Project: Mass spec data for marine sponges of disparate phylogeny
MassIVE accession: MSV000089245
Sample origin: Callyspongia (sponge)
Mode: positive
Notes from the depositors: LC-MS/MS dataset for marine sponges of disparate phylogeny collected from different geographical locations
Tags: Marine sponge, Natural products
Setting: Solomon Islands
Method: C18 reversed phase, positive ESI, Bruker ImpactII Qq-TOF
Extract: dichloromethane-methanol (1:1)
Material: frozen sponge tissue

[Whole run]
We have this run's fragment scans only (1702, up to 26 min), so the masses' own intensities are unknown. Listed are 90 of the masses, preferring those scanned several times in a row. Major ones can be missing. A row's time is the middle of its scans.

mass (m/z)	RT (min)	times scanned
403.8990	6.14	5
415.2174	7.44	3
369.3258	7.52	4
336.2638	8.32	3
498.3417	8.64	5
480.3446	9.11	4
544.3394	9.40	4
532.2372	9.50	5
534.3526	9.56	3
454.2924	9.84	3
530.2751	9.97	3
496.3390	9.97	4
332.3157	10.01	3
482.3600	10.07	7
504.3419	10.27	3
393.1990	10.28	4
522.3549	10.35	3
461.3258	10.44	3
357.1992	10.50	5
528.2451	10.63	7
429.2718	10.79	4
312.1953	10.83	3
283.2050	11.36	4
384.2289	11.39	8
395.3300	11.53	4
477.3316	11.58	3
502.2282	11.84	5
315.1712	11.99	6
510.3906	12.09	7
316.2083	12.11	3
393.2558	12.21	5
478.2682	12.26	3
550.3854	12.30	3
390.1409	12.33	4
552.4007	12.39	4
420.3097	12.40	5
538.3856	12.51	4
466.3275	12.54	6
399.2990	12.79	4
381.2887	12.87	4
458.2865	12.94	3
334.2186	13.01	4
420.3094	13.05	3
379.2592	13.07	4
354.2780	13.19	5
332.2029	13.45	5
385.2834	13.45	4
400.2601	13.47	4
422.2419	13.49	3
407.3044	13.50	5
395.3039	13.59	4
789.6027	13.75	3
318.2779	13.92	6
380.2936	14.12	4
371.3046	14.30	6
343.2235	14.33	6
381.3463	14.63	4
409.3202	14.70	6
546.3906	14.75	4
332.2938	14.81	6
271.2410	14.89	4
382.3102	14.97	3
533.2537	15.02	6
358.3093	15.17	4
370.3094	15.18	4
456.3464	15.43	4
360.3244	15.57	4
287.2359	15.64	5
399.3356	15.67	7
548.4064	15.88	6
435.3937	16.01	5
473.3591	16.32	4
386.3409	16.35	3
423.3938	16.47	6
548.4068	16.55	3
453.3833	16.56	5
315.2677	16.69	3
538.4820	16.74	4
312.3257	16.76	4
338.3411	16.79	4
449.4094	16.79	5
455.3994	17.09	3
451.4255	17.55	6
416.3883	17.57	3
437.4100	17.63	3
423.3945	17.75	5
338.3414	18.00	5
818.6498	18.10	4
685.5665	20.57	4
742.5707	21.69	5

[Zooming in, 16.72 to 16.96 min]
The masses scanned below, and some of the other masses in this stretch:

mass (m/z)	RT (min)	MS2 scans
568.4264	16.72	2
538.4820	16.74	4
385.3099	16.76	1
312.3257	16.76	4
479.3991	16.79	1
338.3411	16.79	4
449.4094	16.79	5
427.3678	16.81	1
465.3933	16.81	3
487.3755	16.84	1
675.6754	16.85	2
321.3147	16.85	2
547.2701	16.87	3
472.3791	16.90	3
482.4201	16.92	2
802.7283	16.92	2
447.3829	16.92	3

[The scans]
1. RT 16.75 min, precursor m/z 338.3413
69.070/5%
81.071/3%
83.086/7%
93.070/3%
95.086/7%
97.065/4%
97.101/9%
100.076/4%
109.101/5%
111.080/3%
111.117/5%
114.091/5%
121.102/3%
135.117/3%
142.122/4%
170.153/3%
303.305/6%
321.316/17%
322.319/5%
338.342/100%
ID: Likely formula C22H43NO ([M+H]+, ion C22H44NO+). Confidence 0.94.
Peak assignments: 69.070 C5H9+; 83.086 C6H11+; 93.070 C7H9+; 95.086 C7H11+; 97.065 C6H9O+; 97.101 C7H13+; 100.076 C5H10NO+; 109.101 C8H13+; 111.080 C7H11O+; 111.117 C8H15+; 114.091 C6H12NO+; 121.102 C9H13+; 135.117 C10H15+; 142.122 C8H16NO+; 170.153 C10H20NO+; 303.305 C22H39+ loss of H2O + NH3; 321.316 C22H41O+ loss of NH3; 338.342 precursor

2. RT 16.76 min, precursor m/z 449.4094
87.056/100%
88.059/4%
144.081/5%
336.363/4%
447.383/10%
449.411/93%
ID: Formula candidates: C28H53N2O2+ 0.76. If right, neutral C28H52N2O2, [M+H]+. If C28H53N2O2+: fragment formulas: 144.081 C10H10N+, 87.056 C3H7N2O+.

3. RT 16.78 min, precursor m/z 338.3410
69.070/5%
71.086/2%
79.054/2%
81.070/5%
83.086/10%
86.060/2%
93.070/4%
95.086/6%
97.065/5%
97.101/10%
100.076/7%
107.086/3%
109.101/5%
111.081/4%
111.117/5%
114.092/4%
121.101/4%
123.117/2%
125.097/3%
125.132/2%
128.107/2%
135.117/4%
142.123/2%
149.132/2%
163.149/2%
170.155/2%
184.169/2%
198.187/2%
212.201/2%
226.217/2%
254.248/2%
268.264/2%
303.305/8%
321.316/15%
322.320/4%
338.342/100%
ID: The ion is C22H44NO+. Confidence 1.00.
Peak assignments: 69.070 C5H9+; 71.086 C5H11+; 79.054 C6H7+; 81.070 C6H9+; 83.086 C6H11+; 86.060 C4H8NO+; 93.070 C7H9+; 95.086 C7H11+; 97.065 C6H9O+; 97.101 C7H13+; 100.076 C5H10NO+; 107.086 C8H11+; 109.101 C8H13+; 111.081 C7H11O+; 111.117 C8H15+; 114.092 C6H12NO+; 121.101 C9H13+; 123.117 C9H15+; 125.097 C8H13O+; 125.132 C9H17+; 128.107 C7H14NO+; 135.117 C10H15+; 142.123 C8H16NO+; 149.132 C11H17+; 163.149 C12H19+; 170.155 C10H20NO+; 184.169 C11H22NO+; 212.201 C13H26NO+; 226.217 C14H28NO+; 254.248 C16H32NO+ loss of C6H12; 268.264 C17H34NO+ loss of C5H10; 303.305 C22H39+ loss of H2O + NH3; 321.316 C22H41O+ loss of NH3; 338.342 precursor

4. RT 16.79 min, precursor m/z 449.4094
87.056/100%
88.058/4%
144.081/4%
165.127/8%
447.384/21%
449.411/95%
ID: Formula candidates: C28H53N2O2+ 0.75. If right, neutral C28H52N2O2, [M+H]+. If C28H53N2O2+: peaks explained: 165.127 C11H17O+, 144.081 C10H10N+, 87.056 C3H7N2O+.

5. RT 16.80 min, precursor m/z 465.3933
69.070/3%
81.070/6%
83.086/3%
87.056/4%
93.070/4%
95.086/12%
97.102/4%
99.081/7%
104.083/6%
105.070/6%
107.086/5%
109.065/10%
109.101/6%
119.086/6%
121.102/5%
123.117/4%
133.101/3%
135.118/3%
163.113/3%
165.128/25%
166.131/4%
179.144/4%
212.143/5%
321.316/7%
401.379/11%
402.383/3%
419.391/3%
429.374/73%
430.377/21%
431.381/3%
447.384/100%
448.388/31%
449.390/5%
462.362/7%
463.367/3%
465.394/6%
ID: The ion is C29H53O4+. Confidence 0.95.
Peak assignments: 81.070 C6H9+; 95.086 C7H11+; 99.081 C6H11O+; 105.070 C8H9+; 107.086 C8H11+; 109.065 C7H9O+; 109.101 C8H13+; 119.086 C9H11+; 121.102 C9H13+; 165.128 C11H17O+; 321.316 C22H41O+; 401.379 C28H49O+ loss of CH2O2 + H2O; 429.374 C29H49O2+ loss of 2 H2O; 447.384 C29H51O3+ loss of H2O; 465.394 precursor

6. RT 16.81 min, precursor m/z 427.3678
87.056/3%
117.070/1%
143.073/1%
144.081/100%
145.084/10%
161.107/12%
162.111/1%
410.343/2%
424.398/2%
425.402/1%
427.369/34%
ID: Likely formula C28H46N2O ([M+H]+, ion C28H47N2O+). Confidence 0.95. Class: Indoles and derivatives.
Peak assignments: 144.081 C10H10N+; 161.107 C10H13N2+; 427.369 precursor

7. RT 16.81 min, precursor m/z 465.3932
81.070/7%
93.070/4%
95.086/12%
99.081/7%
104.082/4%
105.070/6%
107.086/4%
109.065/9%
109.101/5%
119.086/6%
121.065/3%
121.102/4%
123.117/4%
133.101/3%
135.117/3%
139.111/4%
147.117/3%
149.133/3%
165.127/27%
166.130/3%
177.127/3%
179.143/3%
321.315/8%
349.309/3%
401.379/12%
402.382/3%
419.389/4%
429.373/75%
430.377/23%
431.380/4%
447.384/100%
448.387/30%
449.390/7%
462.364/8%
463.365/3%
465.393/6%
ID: The ion is C29H53O4+. Confidence 0.95.
Peak assignments: 81.070 C6H9+; 95.086 C7H11+; 99.081 C6H11O+; 105.070 C8H9+; 109.065 C7H9O+; 109.101 C8H13+; 119.086 C9H11+; 121.102 C9H13+; 165.127 C11H17O+; 321.315 C22H41O+; 401.379 C28H49O+ loss of CH2O2 + H2O; 419.389 C28H51O2+ loss of CH2O2; 429.373 C29H49O2+ loss of 2 H2O; 447.384 C29H51O3+ loss of H2O; 465.393 precursor

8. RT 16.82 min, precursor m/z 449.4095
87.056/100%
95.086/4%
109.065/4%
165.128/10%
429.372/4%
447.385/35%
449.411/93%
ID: By mass alone: 165.128 C11H17O+, 87.056 C3H7N2O+.

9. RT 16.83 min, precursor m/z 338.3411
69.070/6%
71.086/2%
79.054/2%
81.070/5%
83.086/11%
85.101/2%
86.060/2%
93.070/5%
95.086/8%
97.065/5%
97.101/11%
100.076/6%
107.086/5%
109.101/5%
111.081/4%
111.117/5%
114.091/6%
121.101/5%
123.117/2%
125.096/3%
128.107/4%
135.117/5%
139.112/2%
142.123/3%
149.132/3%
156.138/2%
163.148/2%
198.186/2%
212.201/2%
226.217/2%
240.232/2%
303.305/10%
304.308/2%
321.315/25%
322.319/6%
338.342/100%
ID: The ion is C22H44NO+. Confidence 1.00.
Peak assignments: 69.070 C5H9+; 71.086 C5H11+; 79.054 C6H7+; 81.070 C6H9+; 83.086 C6H11+; 85.101 C6H13+; 86.060 C4H8NO+; 93.070 C7H9+; 95.086 C7H11+; 97.065 C6H9O+; 97.101 C7H13+; 100.076 C5H10NO+; 107.086 C8H11+; 109.101 C8H13+; 111.081 C7H11O+; 111.117 C8H15+; 114.091 C6H12NO+; 121.101 C9H13+; 123.117 C9H15+; 125.096 C8H13O+; 128.107 C7H14NO+; 135.117 C10H15+; 139.112 C9H15O+; 142.123 C8H16NO+; 149.132 C11H17+; 156.138 C9H18NO+; 163.148 C12H19+; 198.186 C12H24NO+; 212.201 C13H26NO+; 226.217 C14H28NO+; 240.232 C15H30NO+ loss of C7H14; 303.305 C22H39+ loss of H2O + NH3; 321.315 C22H41O+ loss of NH3; 338.342 precursor

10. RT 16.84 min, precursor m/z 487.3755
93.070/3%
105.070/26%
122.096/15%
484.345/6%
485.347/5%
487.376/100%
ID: The ion is C29H52NaO4+. Another ion of the same compound would help confirm this. Confidence 0.93.
Peak assignments: 93.070 C7H9+; 105.070 C8H9+; 487.376 precursor

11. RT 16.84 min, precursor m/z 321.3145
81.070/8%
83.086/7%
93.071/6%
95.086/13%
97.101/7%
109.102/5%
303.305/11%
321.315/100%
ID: Comes out with scan 1, and together they fit one molecule, C22H43NO, as [M+H]+ there and [M+H-NH3]+ here. So this ion is probably C22H41O+.
Peak assignments: 81.070 C6H9+; 83.086 C6H11+; 93.071 C7H9+; 95.086 C7H11+; 97.101 C7H13+; 109.102 C8H13+; 303.305 C22H39+ loss of H2O; 321.315 precursor

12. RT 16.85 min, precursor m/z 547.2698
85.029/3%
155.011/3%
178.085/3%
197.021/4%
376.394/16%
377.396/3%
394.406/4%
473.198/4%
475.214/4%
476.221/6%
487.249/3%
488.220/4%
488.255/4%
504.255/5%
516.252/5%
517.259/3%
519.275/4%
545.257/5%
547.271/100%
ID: Neutral losses: CO to 519.275, CH2O to 517.259, C2H4O2 to 487.249. By mass alone: 85.029 C4H5O2+.

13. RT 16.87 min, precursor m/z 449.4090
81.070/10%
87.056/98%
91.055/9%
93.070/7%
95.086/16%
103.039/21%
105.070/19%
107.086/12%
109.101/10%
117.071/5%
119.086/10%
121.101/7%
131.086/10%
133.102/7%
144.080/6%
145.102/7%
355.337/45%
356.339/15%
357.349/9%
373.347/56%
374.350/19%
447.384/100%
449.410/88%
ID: By mass alone: 145.102 C11H13+, 144.080 C10H10N+, 133.102 C10H13+, 131.086 C10H11+, 121.101 C9H13+, 119.086 C9H11+, 117.071 C9H9+, 109.101 C8H13+, 107.086 C8H11+, 105.070 C8H9+, 103.039 C4H7O3+, 95.086 C7H11+, 93.070 C7H9+, 91.055 C7H7+, 87.056 C3H7N2O+, 81.070 C6H9+.

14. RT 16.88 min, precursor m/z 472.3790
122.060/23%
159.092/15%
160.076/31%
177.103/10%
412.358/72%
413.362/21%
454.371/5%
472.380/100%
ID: Neutral losses: C2H4O2 to 412.358. By mass alone: 122.060 C7H8NO+.

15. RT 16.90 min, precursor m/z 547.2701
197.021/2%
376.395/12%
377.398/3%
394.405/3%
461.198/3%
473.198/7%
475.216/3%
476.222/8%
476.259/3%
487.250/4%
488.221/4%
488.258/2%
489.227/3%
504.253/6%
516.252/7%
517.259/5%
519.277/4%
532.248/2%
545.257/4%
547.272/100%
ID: Neutral losses: CO to 519.277, CH2O to 517.259, C2H4O2 to 487.250.

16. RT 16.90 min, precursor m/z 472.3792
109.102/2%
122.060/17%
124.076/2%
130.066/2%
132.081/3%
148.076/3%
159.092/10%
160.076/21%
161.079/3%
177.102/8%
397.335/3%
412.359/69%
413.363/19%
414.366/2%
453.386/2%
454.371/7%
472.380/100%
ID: Neutral losses: H2O to 454.371, C2H4O2 to 412.359. Formula candidates: C30H50NO3+ 0.80. If C30H50NO3+: fragment formulas: 412.359 C28H46NO+, 160.076 C10H10NO+, 148.076 C9H10NO+, 132.081 C9H10N+, 122.060 C7H8NO+.

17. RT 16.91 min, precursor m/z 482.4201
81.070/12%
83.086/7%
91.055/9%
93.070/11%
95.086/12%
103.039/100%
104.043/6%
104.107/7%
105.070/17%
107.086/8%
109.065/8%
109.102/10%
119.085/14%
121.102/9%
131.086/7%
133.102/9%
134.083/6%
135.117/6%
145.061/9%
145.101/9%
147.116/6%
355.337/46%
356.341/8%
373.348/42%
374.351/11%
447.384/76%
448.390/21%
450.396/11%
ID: Tentatively the lipid MG 26:3 (C29H52O4, [M+NH4]+). Confidence 0.91.
Peak assignments: 81.070 C6H9+; 83.086 C6H11+; 91.055 C7H7+; 93.070 C7H9+; 95.086 C7H11+; 103.039 C4H7O3+; 105.070 C8H9+; 107.086 C8H11+; 109.065 C7H9O+; 109.102 C8H13+; 119.085 C9H11+; 121.102 C9H13+; 131.086 C10H11+; 133.102 C10H13+; 135.117 C10H15+; 145.101 C11H13+; 147.116 C11H15+; 355.337 C26H43+; 373.348 C26H45O+; 447.384 C29H51O3+ loss of H2O + NH3

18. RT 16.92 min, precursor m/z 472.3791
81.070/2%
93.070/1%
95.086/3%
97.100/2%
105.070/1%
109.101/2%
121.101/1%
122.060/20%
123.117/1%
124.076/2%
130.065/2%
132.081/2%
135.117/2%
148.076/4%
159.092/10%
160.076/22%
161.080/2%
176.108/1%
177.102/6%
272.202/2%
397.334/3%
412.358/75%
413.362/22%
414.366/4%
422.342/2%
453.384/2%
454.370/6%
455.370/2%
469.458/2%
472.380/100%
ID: Neutral losses: C2H4O2 to 412.358. Formula candidates: C30H50NO3+ 0.82. If C30H50NO3+: peaks explained: 454.370 C30H48NO2+, 412.358 C28H46NO+, 160.076 C10H10NO+, 148.076 C9H10NO+, 122.060 C7H8NO+, 95.086 C7H11+.

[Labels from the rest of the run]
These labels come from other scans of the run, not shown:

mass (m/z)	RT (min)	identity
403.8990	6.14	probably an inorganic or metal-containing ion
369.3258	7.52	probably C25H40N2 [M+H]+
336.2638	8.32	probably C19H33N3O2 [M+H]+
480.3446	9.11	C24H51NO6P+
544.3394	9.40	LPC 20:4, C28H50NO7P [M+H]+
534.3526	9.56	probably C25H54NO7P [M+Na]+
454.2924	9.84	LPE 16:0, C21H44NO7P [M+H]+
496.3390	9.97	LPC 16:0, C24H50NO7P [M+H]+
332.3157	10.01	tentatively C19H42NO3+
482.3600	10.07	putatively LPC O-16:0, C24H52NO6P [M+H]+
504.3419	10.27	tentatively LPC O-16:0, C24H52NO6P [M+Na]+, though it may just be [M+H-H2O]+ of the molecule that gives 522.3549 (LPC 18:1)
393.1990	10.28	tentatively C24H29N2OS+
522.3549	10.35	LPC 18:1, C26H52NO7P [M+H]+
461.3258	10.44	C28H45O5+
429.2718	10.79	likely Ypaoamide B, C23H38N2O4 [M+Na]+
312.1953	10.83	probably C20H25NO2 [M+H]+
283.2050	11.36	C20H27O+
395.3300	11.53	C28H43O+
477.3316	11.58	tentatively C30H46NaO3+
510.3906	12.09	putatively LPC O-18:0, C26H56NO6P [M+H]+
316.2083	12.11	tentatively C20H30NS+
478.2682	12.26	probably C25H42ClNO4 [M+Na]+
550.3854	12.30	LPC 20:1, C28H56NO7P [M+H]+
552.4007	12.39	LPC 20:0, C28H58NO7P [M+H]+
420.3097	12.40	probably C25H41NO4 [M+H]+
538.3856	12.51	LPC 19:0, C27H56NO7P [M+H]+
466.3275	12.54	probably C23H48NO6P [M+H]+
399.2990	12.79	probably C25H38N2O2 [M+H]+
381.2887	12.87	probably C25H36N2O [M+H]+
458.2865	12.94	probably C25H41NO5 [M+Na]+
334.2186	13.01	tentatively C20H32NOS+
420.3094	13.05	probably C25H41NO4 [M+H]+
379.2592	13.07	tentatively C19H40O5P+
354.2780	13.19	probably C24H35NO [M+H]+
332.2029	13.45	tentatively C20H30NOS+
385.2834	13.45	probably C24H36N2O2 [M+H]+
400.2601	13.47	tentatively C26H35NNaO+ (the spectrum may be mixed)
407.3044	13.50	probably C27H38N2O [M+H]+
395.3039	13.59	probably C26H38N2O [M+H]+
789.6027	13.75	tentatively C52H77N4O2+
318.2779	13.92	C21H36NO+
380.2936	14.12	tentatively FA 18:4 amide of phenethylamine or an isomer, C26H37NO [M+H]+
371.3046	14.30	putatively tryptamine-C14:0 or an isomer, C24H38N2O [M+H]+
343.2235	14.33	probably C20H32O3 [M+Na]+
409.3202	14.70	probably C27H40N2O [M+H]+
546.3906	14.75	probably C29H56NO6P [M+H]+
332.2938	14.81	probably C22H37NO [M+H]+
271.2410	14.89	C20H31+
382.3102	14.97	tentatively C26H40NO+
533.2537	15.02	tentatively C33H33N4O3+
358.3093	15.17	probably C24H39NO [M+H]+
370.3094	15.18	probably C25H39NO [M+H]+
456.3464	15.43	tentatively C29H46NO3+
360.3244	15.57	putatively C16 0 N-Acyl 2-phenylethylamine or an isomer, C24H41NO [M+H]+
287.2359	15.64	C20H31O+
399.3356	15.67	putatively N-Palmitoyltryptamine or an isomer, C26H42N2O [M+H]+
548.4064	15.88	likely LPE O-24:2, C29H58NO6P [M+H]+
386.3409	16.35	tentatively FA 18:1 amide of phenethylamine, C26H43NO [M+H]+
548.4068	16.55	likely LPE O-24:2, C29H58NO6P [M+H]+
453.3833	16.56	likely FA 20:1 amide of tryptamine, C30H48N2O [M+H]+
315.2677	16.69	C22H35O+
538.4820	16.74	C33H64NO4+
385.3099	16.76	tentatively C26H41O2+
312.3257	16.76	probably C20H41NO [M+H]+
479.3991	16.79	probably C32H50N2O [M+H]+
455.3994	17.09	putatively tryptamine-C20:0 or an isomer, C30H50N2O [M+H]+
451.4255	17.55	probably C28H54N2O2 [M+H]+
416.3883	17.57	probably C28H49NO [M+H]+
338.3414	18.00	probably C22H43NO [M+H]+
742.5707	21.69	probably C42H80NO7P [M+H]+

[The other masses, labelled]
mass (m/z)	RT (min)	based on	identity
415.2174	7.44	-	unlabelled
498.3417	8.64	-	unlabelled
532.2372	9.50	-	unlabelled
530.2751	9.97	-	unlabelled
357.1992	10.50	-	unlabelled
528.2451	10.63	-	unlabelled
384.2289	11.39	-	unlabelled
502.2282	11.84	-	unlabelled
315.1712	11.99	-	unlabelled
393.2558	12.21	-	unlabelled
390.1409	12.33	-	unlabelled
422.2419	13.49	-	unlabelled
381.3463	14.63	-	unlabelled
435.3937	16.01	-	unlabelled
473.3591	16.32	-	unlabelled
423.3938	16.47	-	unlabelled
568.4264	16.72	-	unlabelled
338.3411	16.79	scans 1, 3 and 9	probably C22H43NO [M+H]+
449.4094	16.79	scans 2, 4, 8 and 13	unlabelled
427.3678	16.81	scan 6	probably C28H46N2O [M+H]+
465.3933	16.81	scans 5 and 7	C29H53O4+
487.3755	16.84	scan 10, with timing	probably [M+Na]+ of the molecule that gives 482.4201 (tentatively MG 26:3)
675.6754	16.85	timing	probably [2M+H]+ of the molecule that gives 338.3411 (C22H43NO)
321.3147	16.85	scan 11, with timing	probably [M+H-NH3]+ of the molecule that gives 338.3411 (C22H43NO)
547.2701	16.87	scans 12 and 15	unlabelled
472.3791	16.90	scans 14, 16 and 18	unlabelled
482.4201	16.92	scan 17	tentatively MG 26:3, C29H52O4 [M+NH4]+
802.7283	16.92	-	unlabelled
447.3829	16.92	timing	probably [M+H-H2O]+ of the molecule that gives 482.4201 (tentatively MG 26:3)
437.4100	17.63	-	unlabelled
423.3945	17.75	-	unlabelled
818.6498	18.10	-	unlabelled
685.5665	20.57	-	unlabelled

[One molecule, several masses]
- At 16.79 min, 3 masses probably come from one molecule, C22H43NO: 338.3411 [M+H]+, 675.6754 [2M+H]+ and 321.3147 [M+H-NH3]+.
- At 16.92 min, 3 masses probably come from one molecule, tentatively MG 26:3 (C29H52O4): 482.4201 [M+NH4]+, 487.3755 [M+Na]+ and 447.3829 [M+H-H2O]+.